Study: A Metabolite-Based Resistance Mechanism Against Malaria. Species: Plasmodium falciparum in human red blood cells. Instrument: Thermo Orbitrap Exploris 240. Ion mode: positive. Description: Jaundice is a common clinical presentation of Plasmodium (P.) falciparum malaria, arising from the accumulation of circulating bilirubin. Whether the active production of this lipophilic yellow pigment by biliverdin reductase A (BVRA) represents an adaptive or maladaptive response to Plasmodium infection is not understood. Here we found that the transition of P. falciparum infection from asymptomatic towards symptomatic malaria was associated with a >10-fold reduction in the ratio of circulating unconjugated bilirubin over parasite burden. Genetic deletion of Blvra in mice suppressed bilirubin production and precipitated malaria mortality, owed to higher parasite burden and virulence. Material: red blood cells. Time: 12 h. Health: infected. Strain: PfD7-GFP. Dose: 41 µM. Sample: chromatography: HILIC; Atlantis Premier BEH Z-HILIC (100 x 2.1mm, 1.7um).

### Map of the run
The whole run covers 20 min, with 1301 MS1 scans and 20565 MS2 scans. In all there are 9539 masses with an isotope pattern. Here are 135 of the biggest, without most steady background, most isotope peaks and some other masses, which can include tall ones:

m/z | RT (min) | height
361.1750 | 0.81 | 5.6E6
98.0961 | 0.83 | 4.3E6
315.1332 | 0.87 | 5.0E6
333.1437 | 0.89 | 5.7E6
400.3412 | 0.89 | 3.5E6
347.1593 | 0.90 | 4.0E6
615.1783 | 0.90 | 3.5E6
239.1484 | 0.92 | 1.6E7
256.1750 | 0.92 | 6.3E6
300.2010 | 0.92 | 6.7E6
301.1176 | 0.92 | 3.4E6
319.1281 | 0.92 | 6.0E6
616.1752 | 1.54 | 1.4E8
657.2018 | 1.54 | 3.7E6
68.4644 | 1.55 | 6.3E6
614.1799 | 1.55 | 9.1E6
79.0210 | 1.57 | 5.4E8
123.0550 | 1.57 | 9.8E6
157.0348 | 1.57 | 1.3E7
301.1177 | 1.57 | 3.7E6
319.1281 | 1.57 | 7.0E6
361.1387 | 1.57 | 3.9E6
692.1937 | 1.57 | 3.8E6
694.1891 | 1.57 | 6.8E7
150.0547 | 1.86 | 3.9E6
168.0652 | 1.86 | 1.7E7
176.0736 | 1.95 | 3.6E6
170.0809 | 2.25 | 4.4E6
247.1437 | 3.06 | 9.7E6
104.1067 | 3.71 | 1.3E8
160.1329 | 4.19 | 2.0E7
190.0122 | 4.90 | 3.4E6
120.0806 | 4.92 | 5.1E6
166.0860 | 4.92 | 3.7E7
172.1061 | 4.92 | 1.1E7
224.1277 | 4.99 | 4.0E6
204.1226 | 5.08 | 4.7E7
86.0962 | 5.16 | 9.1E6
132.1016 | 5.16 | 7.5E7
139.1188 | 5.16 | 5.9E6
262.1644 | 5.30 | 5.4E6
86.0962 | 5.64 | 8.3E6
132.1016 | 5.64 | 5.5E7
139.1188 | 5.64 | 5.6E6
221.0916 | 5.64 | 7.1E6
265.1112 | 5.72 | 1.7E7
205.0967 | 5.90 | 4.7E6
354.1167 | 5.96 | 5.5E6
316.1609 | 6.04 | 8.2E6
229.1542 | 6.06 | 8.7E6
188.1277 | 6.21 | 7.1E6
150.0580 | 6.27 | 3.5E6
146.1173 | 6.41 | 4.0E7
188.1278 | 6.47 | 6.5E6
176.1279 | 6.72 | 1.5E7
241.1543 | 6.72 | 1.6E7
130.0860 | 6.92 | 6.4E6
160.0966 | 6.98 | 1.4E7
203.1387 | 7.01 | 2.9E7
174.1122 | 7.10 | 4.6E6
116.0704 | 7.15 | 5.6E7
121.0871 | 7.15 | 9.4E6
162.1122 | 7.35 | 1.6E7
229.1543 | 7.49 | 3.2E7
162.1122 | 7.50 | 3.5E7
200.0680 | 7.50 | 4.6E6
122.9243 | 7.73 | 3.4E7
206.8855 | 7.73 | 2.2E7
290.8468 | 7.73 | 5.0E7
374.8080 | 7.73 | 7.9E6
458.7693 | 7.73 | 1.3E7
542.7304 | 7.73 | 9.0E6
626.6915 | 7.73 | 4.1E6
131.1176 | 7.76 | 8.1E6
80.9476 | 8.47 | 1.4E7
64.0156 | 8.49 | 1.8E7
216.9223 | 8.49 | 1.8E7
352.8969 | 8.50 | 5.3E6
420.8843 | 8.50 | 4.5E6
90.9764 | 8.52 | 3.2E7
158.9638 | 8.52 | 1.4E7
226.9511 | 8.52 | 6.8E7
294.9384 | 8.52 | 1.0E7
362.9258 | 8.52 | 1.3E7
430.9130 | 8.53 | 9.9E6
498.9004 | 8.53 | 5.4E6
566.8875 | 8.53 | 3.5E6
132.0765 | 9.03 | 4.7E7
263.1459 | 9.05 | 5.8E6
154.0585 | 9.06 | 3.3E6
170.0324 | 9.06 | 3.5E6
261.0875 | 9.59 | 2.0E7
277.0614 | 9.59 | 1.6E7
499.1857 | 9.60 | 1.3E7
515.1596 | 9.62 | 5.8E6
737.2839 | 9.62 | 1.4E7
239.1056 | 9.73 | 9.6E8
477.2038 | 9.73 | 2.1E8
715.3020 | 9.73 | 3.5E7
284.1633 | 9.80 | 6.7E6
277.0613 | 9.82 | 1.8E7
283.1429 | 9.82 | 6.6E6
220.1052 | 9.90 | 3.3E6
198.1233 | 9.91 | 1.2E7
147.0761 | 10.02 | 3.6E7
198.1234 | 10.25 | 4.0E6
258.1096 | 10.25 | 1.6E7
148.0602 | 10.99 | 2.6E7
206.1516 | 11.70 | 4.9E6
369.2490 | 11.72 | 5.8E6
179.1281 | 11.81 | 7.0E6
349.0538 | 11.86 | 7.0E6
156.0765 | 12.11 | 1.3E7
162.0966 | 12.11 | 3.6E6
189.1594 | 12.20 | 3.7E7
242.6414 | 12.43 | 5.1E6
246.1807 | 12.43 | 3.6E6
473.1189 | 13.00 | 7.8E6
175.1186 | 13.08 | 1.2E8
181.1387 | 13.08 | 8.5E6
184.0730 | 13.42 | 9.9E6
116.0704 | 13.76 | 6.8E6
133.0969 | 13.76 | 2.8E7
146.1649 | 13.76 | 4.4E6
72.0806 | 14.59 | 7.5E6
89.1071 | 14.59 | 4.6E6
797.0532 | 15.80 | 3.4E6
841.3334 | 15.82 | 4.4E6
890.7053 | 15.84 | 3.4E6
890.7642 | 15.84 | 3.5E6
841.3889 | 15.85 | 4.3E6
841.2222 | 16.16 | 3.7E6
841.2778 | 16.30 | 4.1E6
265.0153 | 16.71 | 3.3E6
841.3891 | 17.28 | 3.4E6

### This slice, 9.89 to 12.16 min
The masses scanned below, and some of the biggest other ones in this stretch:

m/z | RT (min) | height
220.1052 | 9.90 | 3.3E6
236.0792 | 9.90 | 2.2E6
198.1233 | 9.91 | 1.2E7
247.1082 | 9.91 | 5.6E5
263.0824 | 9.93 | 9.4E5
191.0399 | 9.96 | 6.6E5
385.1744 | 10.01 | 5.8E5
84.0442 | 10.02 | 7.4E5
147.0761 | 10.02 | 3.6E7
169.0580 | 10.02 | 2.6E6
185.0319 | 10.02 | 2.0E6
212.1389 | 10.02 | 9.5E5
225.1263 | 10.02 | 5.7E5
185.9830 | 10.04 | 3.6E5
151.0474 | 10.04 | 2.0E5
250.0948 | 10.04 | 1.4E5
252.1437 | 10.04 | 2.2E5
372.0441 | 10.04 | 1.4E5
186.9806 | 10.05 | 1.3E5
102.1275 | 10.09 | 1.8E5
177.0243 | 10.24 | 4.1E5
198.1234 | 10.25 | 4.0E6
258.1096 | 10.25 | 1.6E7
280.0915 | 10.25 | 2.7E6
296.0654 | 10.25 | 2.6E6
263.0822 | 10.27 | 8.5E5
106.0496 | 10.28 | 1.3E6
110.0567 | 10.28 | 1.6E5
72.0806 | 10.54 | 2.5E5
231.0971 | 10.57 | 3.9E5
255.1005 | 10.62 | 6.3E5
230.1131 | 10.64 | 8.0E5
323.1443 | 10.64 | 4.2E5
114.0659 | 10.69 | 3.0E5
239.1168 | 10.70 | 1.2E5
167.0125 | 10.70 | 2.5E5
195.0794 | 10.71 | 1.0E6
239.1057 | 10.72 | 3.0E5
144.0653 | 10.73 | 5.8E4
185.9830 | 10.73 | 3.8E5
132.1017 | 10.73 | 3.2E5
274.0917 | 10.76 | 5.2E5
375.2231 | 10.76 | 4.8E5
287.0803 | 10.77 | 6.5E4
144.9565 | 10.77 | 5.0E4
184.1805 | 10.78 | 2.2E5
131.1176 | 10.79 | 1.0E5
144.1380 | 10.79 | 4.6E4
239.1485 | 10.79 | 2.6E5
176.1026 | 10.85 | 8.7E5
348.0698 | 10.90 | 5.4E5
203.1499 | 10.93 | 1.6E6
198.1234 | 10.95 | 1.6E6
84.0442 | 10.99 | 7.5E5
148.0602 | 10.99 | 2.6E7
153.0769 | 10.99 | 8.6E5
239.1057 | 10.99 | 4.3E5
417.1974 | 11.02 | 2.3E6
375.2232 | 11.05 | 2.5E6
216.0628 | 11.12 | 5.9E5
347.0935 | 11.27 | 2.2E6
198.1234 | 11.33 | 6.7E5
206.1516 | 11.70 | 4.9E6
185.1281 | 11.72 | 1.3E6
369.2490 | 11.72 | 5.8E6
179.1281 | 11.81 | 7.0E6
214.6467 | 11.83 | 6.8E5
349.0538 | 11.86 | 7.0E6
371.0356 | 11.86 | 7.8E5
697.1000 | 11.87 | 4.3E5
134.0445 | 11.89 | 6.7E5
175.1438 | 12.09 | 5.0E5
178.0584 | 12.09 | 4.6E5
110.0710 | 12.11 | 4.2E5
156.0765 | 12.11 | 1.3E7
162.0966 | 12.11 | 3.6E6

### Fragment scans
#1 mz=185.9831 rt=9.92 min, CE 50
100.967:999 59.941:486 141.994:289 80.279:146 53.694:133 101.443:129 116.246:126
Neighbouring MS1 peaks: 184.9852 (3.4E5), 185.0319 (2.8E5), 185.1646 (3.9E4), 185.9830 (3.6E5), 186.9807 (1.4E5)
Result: Reads as inorganic or metal-containing ion. This scan alone may not settle the call.

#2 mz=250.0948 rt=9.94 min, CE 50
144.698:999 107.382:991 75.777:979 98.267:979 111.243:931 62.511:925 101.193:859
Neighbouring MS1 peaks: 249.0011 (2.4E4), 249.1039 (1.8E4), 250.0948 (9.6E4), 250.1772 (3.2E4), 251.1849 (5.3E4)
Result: Composition C10H17KN3O2+; not identified further. This ion alone may not settle the call. Some main peaks are unassigned, so the spectrum may be mixed.

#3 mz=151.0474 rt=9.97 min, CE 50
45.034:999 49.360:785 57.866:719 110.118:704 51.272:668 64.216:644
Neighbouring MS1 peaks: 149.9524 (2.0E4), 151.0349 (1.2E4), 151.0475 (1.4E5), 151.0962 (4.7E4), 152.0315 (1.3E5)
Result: Best ion formula, uncertain: C5H8N2NaO2+. This ion alone may not settle the call. Some main peaks are unassigned, so the spectrum may be mixed.

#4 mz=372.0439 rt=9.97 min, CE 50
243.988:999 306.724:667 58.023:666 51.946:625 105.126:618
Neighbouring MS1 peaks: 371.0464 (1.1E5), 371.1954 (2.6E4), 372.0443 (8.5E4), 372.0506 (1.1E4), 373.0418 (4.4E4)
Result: Reads as inorganic or metal-containing ion. This scan alone may not settle the call.

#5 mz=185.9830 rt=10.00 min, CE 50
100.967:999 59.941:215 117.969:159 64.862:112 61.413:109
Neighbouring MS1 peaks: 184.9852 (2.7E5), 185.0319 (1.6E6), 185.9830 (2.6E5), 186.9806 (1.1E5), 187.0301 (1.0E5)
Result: Reads as inorganic or metal-containing ion.

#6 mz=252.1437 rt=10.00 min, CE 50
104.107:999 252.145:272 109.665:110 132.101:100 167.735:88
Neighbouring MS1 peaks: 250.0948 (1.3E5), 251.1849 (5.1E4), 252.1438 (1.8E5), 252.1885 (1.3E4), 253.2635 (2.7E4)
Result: Best ion formula, uncertain: C10H22NO6+. This scan alone may not settle the call.
Peaks: 104.107: C5H14NO+; 132.101: C6H14NO2+; 252.145: C10H22NO6+ (precursor)

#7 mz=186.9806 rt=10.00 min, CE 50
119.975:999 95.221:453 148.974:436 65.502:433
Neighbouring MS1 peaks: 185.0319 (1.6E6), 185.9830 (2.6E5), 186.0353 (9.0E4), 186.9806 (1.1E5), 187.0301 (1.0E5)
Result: Reads as inorganic or metal-containing ion. This scan alone may not settle the call. The spectrum may be mixed.

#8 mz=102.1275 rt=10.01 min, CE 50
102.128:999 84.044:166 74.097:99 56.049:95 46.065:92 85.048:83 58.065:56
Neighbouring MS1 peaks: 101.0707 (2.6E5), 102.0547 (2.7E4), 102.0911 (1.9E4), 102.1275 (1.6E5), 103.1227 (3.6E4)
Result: Composition C6H16N+; not identified further.

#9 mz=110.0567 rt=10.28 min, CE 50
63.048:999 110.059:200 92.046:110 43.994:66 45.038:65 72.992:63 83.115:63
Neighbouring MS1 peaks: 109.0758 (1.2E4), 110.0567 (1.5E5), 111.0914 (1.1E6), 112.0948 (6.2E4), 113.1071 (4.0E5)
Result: Neutral losses: H2O to 92.046.

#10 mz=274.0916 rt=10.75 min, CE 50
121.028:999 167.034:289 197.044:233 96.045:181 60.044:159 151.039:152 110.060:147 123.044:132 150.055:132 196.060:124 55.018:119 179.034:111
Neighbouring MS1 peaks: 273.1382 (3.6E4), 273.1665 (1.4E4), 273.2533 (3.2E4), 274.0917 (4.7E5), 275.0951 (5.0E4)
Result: Composition C11H16NO7+; not identified further.
Peaks: 55.018: C3H3O+; 60.044: C2H6NO+; 96.045: C5H6NO+; 110.060: C6H8NO+; 121.028: C7H5O2+; 123.044: C7H7O2+; 150.055: C8H8NO2+; 151.039: C8H7O3+; 167.034: C8H7O4+; 179.034: C9H7O4+; 196.060: C9H10NO4+ loss of C2H6O3; 197.044: C9H9O5+ loss of C2H7NO2

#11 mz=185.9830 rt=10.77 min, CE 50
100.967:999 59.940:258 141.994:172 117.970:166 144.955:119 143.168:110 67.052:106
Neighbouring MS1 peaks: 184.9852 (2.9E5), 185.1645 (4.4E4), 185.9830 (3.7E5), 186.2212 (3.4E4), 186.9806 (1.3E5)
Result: Reads as inorganic or metal-containing ion.

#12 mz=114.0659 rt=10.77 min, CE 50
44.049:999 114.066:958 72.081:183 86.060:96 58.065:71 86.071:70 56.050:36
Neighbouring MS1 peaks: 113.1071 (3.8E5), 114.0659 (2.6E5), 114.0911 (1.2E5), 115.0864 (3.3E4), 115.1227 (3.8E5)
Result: Likely Creatinine, CN1CC(=O)NC1=N (C4H7N3O, [M+H]+). Likely class: Carboxylic acids and derivatives.
Peaks: 44.049: C2H6N+ loss of C2H2N2O; 58.065: C3H8N+ loss of CN2O; 86.071: C3H8N3+ loss of CO; 114.066: C4H8N3O+ (precursor)
Possible structures for C4H7N3O [M+H]+ (probability): Creatinine, CN1CC(=O)NC1=N: 87%; other: 13%

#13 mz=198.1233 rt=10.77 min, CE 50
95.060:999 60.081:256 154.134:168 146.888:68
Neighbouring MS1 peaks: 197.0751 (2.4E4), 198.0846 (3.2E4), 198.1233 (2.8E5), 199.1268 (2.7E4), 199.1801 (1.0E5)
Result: Likely Hercynine, C[N+](C)(C)C(Cc1cnc[nH]1)C(=O)[O-] (C9H15N3O2, [M+H]+). Likely class: Carboxylic acids and derivatives.
Peaks: 60.081: C3H10N+ protonated trimethylamine; 95.060: C5H7N2+; 154.134: C8H16N3+ loss of CO2
Possible structures for C9H15N3O2 [M+H]+ (probability): Hercynine, C[N+](C)(C)C(Cc1cnc[nH]1)C(=O)[O-]: 71%; other: 29%

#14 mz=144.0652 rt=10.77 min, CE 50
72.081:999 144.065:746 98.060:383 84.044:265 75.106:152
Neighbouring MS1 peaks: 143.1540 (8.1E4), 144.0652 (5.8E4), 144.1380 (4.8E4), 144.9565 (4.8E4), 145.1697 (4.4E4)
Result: Likely formula C6H9NO3 ([M+H]+, ion C6H10NO3+). The spectrum may be mixed.
Peaks: 72.081: C4H10N+ loss of C2O3; 84.044: C4H6NO+ loss of C2H4O2; 98.060: C5H8NO+ loss of CH2O2; 144.065: C6H10NO3+ (precursor)
Possible structures for C6H9NO3 [M+H]+ (probability): Trimethadione, CN1C(=O)OC(C)(C)C1=O: 35%; other: 65%

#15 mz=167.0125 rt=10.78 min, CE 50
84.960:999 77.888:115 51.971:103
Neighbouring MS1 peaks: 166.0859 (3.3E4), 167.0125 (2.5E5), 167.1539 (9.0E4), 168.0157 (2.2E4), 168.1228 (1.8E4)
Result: Reads as inorganic or metal-containing ion. This scan alone may not settle the call.

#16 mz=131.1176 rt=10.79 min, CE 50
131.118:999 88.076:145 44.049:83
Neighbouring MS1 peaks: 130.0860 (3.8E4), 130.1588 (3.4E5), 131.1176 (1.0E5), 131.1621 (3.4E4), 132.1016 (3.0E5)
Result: Likely formula C6H14N2O ([M+H]+, ion C6H15N2O+). This scan alone may not settle the call.
Peaks: 44.049: C2H6N+ loss of C4H9NO; 88.076: C4H10NO+ loss of C2H5N; 131.118: C6H15N2O+ (precursor)

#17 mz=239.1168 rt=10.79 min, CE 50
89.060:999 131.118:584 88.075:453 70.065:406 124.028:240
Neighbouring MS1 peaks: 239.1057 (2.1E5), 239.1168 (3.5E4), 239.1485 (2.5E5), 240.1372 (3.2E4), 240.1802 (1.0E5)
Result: Small ions: 131.118 C6H15N2O+, 89.060 C4H9O2+, 88.075 C4H10NO+, 70.065 C4H8N+. The spectrum may be mixed.

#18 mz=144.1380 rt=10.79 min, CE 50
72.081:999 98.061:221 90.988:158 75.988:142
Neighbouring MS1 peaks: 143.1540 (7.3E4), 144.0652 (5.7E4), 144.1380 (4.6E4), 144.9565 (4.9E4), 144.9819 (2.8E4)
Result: Likely formula C8H17NO ([M+H]+, ion C8H18NO+). The spectrum may be mixed.
Peaks: 72.081: C4H10N+ loss of C4H8O

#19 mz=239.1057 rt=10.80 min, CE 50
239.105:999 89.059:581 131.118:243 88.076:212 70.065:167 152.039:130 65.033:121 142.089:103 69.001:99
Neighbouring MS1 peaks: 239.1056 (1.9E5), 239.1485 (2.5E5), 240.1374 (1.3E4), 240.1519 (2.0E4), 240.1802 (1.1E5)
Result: Likely 4-(2-Hydroxyethyl)-1-piperazineethanesulfonic acid, O=S(=O)(O)CCN1CCN(CCO)CC1 (C8H18N2O4S, [M+H]+). Likely class: Diazinanes. The spectrum may be mixed.
Peaks: 70.065: C4H8N+; 88.076: C4H10NO+; 89.059: C4H9O2+; 131.118: C6H15N2O+ (piece *N1CCN(CCO)CC1); 152.039: C7H8N2S+•; 239.105: C8H19N2O4S+ (precursor)
Possible structures for C8H18N2O4S [M+H]+ (probability): 4-(2-Hydroxyethyl)-1-piperazineethanesulfonic acid, O=S(=O)(O)CCN1CCN(CCO)CC1: 84%; other: 16%

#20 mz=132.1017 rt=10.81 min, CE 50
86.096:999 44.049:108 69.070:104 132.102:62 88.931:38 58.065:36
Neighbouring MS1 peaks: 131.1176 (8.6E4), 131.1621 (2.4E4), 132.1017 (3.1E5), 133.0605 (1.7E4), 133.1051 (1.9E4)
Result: Likely Leucine, CC(C)CC(N)C(=O)O or a close isomer (C6H13NO2, [M+H]+). Likely class: Carboxylic acids and derivatives.
Peaks: 44.049: C2H6N+ loss of C4H8O2; 69.070: C5H9+ loss of CH5NO2; 86.096: C5H12N+ loss of CH2O2; 132.102: C6H14NO2+ (precursor)

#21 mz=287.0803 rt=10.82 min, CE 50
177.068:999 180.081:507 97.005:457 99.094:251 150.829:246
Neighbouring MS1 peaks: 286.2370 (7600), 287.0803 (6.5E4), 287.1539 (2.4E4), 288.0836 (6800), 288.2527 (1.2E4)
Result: Tentatively CCC1(COP(C)(=O)OC)COP(C)(=O)OC1 (C9H20O6P2, [M+H]+). This scan alone may not settle the call.
Peaks: 97.005: CH6O3P+; 177.068: C7H14O3P+
Possible structures for C9H20O6P2 [M+H]+ (probability): CCC1(COP(C)(=O)OC)COP(C)(=O)OC1: 51%; other: 49%

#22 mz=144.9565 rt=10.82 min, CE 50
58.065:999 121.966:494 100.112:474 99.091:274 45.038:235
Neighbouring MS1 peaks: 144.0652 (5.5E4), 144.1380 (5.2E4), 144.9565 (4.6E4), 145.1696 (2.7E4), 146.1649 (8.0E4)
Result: Reads as inorganic or metal-containing ion. This scan alone may not settle the call. The spectrum may be mixed.

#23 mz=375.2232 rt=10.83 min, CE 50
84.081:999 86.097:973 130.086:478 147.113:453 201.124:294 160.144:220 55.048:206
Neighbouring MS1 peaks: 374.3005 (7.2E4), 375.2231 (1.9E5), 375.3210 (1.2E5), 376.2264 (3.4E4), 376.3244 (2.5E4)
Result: Likely formula C16H30N4O6 ([M+H]+, ion C16H31N4O6+).
Peaks: 84.081: C5H10N+; 86.097: C5H12N+; 130.086: C6H12NO2+; 147.113: C6H15N2O2+; 160.144: C7H18N3O+; 201.124: C9H17N2O3+
Possible structures for C16H30N4O6 [M+H]+ (probability): aspartylleucyllysine, CC(C)CC(NC(=O)C(N)CC(=O)O)C(=O)NC(CCCCN)C(=O)O: 10%; aspartylisoleucyllysine, CCC(C)C(NC(=O)C(N)CC(=O)O)C(=O)NC(CCCCN)C(=O)O: 9%; other: 81%

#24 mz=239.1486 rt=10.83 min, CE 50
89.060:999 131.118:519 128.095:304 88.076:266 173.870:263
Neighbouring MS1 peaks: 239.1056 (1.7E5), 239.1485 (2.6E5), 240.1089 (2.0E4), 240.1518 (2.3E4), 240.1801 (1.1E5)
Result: Best ion formula, uncertain: C10H23O6+.

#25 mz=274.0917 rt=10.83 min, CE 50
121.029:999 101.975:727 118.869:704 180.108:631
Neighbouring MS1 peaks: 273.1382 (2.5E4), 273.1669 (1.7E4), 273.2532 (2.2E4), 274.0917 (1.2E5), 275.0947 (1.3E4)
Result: Best ion formula, uncertain: C11H16NO7+. Some main peaks are unassigned, so the spectrum may be mixed.

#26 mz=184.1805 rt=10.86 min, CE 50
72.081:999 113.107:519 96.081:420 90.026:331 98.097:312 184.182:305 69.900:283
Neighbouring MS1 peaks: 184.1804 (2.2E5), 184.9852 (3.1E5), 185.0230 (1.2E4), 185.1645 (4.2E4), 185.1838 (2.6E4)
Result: Likely formula C10H21N3 ([M+H]+, ion C10H22N3+).
Peaks: 72.081: C4H10N+; 96.081: C6H10N+ loss of C4H12N2; 98.097: C6H12N+ loss of C4H10N2; 113.107: C6H13N2+ loss of C4H9N; 184.182: C10H22N3+ (precursor)
Possible structures for C10H21N3 [M+H]+ (probability): N'-(3,4,5,6-tetrahydro-2H-azepin-7-yl)butane-1,4-diamine, NCCCCNC1=NCCCCC1: 18%; other: 82%

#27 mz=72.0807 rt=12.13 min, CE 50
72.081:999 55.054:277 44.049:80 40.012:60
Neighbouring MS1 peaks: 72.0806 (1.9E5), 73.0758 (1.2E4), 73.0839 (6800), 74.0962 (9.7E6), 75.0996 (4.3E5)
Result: Likely formula C4H9N ([M+H]+, ion C4H10N+).
Peaks: 44.049: C2H6N+ loss of C2H4; 55.054: C4H7+ loss of NH3; 72.081: C4H10N+ (precursor)
Possible structures for C4H9N [M+H]+ (probability): Pyrrolidine, C1CCNC1: 18%; other: 82%

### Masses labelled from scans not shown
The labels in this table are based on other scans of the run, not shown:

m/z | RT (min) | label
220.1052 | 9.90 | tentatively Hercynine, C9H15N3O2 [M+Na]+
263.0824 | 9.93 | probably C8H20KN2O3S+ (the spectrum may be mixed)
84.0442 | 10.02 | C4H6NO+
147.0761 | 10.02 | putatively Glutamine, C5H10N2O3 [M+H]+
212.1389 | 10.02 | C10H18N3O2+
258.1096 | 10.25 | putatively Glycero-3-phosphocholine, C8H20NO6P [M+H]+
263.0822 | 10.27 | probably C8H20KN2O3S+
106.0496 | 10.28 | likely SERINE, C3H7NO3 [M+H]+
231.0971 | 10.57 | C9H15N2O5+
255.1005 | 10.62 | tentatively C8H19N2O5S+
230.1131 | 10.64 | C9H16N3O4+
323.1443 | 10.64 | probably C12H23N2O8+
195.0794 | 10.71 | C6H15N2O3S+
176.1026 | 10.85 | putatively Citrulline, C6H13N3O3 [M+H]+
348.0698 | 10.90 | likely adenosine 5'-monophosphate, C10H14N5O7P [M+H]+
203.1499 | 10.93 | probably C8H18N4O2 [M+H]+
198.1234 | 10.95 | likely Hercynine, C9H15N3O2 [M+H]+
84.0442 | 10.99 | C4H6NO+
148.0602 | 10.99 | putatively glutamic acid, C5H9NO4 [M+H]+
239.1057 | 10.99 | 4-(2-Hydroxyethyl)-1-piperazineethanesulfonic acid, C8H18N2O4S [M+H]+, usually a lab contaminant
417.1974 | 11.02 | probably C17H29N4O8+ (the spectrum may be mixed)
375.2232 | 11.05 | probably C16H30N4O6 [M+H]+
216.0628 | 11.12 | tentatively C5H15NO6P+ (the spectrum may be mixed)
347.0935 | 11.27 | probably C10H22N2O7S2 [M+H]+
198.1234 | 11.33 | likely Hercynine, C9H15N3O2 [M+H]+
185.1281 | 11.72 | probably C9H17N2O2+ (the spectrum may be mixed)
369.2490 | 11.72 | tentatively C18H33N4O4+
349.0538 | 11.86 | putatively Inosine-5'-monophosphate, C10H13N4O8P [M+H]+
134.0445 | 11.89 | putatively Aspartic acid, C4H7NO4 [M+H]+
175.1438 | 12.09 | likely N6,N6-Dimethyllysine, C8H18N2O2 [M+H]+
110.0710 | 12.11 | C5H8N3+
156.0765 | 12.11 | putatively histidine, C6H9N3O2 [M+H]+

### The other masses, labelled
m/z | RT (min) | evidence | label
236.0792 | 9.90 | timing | probably [M+K]+ of the molecule that gives 220.1052 (tentatively Hercynine)
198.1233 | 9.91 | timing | probably [M+H]+ of the molecule that gives 220.1052 (tentatively Hercynine)
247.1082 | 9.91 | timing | probably [M+Na]+ of the molecule that gives 263.0824 (C8H20N2O3S)
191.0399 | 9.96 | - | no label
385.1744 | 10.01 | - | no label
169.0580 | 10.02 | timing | probably [M+Na]+ of the molecule that gives 147.0761 (putatively Glutamine)
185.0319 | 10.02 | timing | probably [M+K]+ of the molecule that gives 147.0761 (putatively Glutamine)
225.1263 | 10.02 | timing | probably [M+H]+ of the molecule that gives 263.0824 (C8H20N2O3S)
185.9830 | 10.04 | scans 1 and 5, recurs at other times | probably an inorganic or metal-containing ion (perhaps background, or a peak's tail)
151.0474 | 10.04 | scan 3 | tentatively C5H8N2NaO2+ (the spectrum may be mixed)
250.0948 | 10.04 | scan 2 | probably C10H17KN3O2+ (the spectrum may be mixed)
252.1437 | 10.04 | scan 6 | tentatively C10H22NO6+
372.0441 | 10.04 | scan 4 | probably an inorganic or metal-containing ion
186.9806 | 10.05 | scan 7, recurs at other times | probably an inorganic or metal-containing ion (perhaps background, or a peak's tail)
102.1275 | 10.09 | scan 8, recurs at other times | probably C6H16N+ (perhaps background, or a peak's tail)
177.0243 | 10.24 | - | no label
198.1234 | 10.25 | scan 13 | likely Hercynine, C9H15N3O2 [M+H]+
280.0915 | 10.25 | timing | probably [M+Na]+ of the molecule that gives 258.1096 (putatively Glycero-3-phosphocholine)
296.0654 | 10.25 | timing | probably [M+K]+ of the molecule that gives 258.1096 (putatively Glycero-3-phosphocholine)
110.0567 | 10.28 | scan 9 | no label
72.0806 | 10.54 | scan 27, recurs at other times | probably C4H9N [M+H]+ (perhaps background, or a peak's tail)
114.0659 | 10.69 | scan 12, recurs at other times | likely Creatinine, C4H7N3O [M+H]+ (perhaps background, or a peak's tail)
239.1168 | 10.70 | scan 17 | no label
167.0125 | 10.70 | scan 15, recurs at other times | probably an inorganic or metal-containing ion (perhaps background, or a peak's tail)
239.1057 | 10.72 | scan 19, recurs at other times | likely 4-(2-Hydroxyethyl)-1-piperazineethanesulfonic acid, C8H18N2O4S [M+H]+ (the spectrum may be mixed), usually a lab contaminant (perhaps background, or a peak's tail)
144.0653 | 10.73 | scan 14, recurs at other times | probably C6H9NO3 [M+H]+ (the spectrum may be mixed) (perhaps background, or a peak's tail)
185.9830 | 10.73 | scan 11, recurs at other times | probably an inorganic or metal-containing ion (perhaps background, or a peak's tail)
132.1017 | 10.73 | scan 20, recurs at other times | likely Leucine or an isomer, C6H13NO2 [M+H]+ (perhaps background, or a peak's tail)
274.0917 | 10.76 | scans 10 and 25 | C11H16NO7+
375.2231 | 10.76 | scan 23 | probably C16H30N4O6 [M+H]+
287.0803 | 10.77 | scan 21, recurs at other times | tentatively CCC1(COP(C)(=O)OC)COP(C)(=O)OC1, C9H20O6P2 [M+H]+, usually a lab contaminant (perhaps background, or a peak's tail)
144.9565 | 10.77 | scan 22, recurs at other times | probably an inorganic or metal-containing ion (perhaps background, or a peak's tail)
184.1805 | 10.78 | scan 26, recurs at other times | probably C10H21N3 [M+H]+ (perhaps background, or a peak's tail)
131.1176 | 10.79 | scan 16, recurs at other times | probably C6H14N2O [M+H]+ (perhaps background, or a peak's tail)
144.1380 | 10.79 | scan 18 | probably C8H17NO [M+H]+ (the spectrum may be mixed)
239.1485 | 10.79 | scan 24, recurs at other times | tentatively C10H23O6+ (perhaps background, or a peak's tail)
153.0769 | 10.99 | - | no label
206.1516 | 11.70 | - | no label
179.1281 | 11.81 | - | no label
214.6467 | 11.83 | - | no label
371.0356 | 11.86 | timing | probably [M+Na]+ of the molecule that gives 349.0538 (putatively Inosine-5'-monophosphate)
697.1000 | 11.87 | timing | probably [2M+H]+ of the molecule that gives 349.0538 (putatively Inosine-5'-monophosphate)
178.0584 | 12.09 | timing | probably [M+Na]+ of the molecule that gives 156.0765 (putatively histidine)
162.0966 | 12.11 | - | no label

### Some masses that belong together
- At 9.90 min, 3 masses probably come from one molecule, tentatively Hercynine (C9H15N3O2): 220.1052 [M+Na]+, 198.1233 [M+H]+ and 236.0792 [M+K]+.
- At 9.93 min, 3 masses probably come from one molecule, C8H20N2O3S: 263.0824 [M+K]+, 225.1263 [M+H]+ and 247.1082 [M+Na]+.
- At 10.02 min, 3 masses probably come from one molecule, putatively Glutamine (C5H10N2O3): 147.0761 [M+H]+, 169.0580 [M+Na]+ and 185.0319 [M+K]+.
- At 10.25 min, 3 masses probably come from one molecule, putatively Glycero-3-phosphocholine (C8H20NO6P): 258.1096 [M+H]+, 280.0915 [M+Na]+ and 296.0654 [M+K]+.
- At 11.86 min, 3 masses probably come from one molecule, putatively Inosine-5'-monophosphate (C10H13N4O8P): 349.0538 [M+H]+, 371.0356 [M+Na]+ and 697.1000 [2M+H]+.
- At 12.11 min, 2 masses probably come from one molecule, putatively histidine (C6H9N3O2): 156.0765 [M+H]+ and 178.0584 [M+Na]+.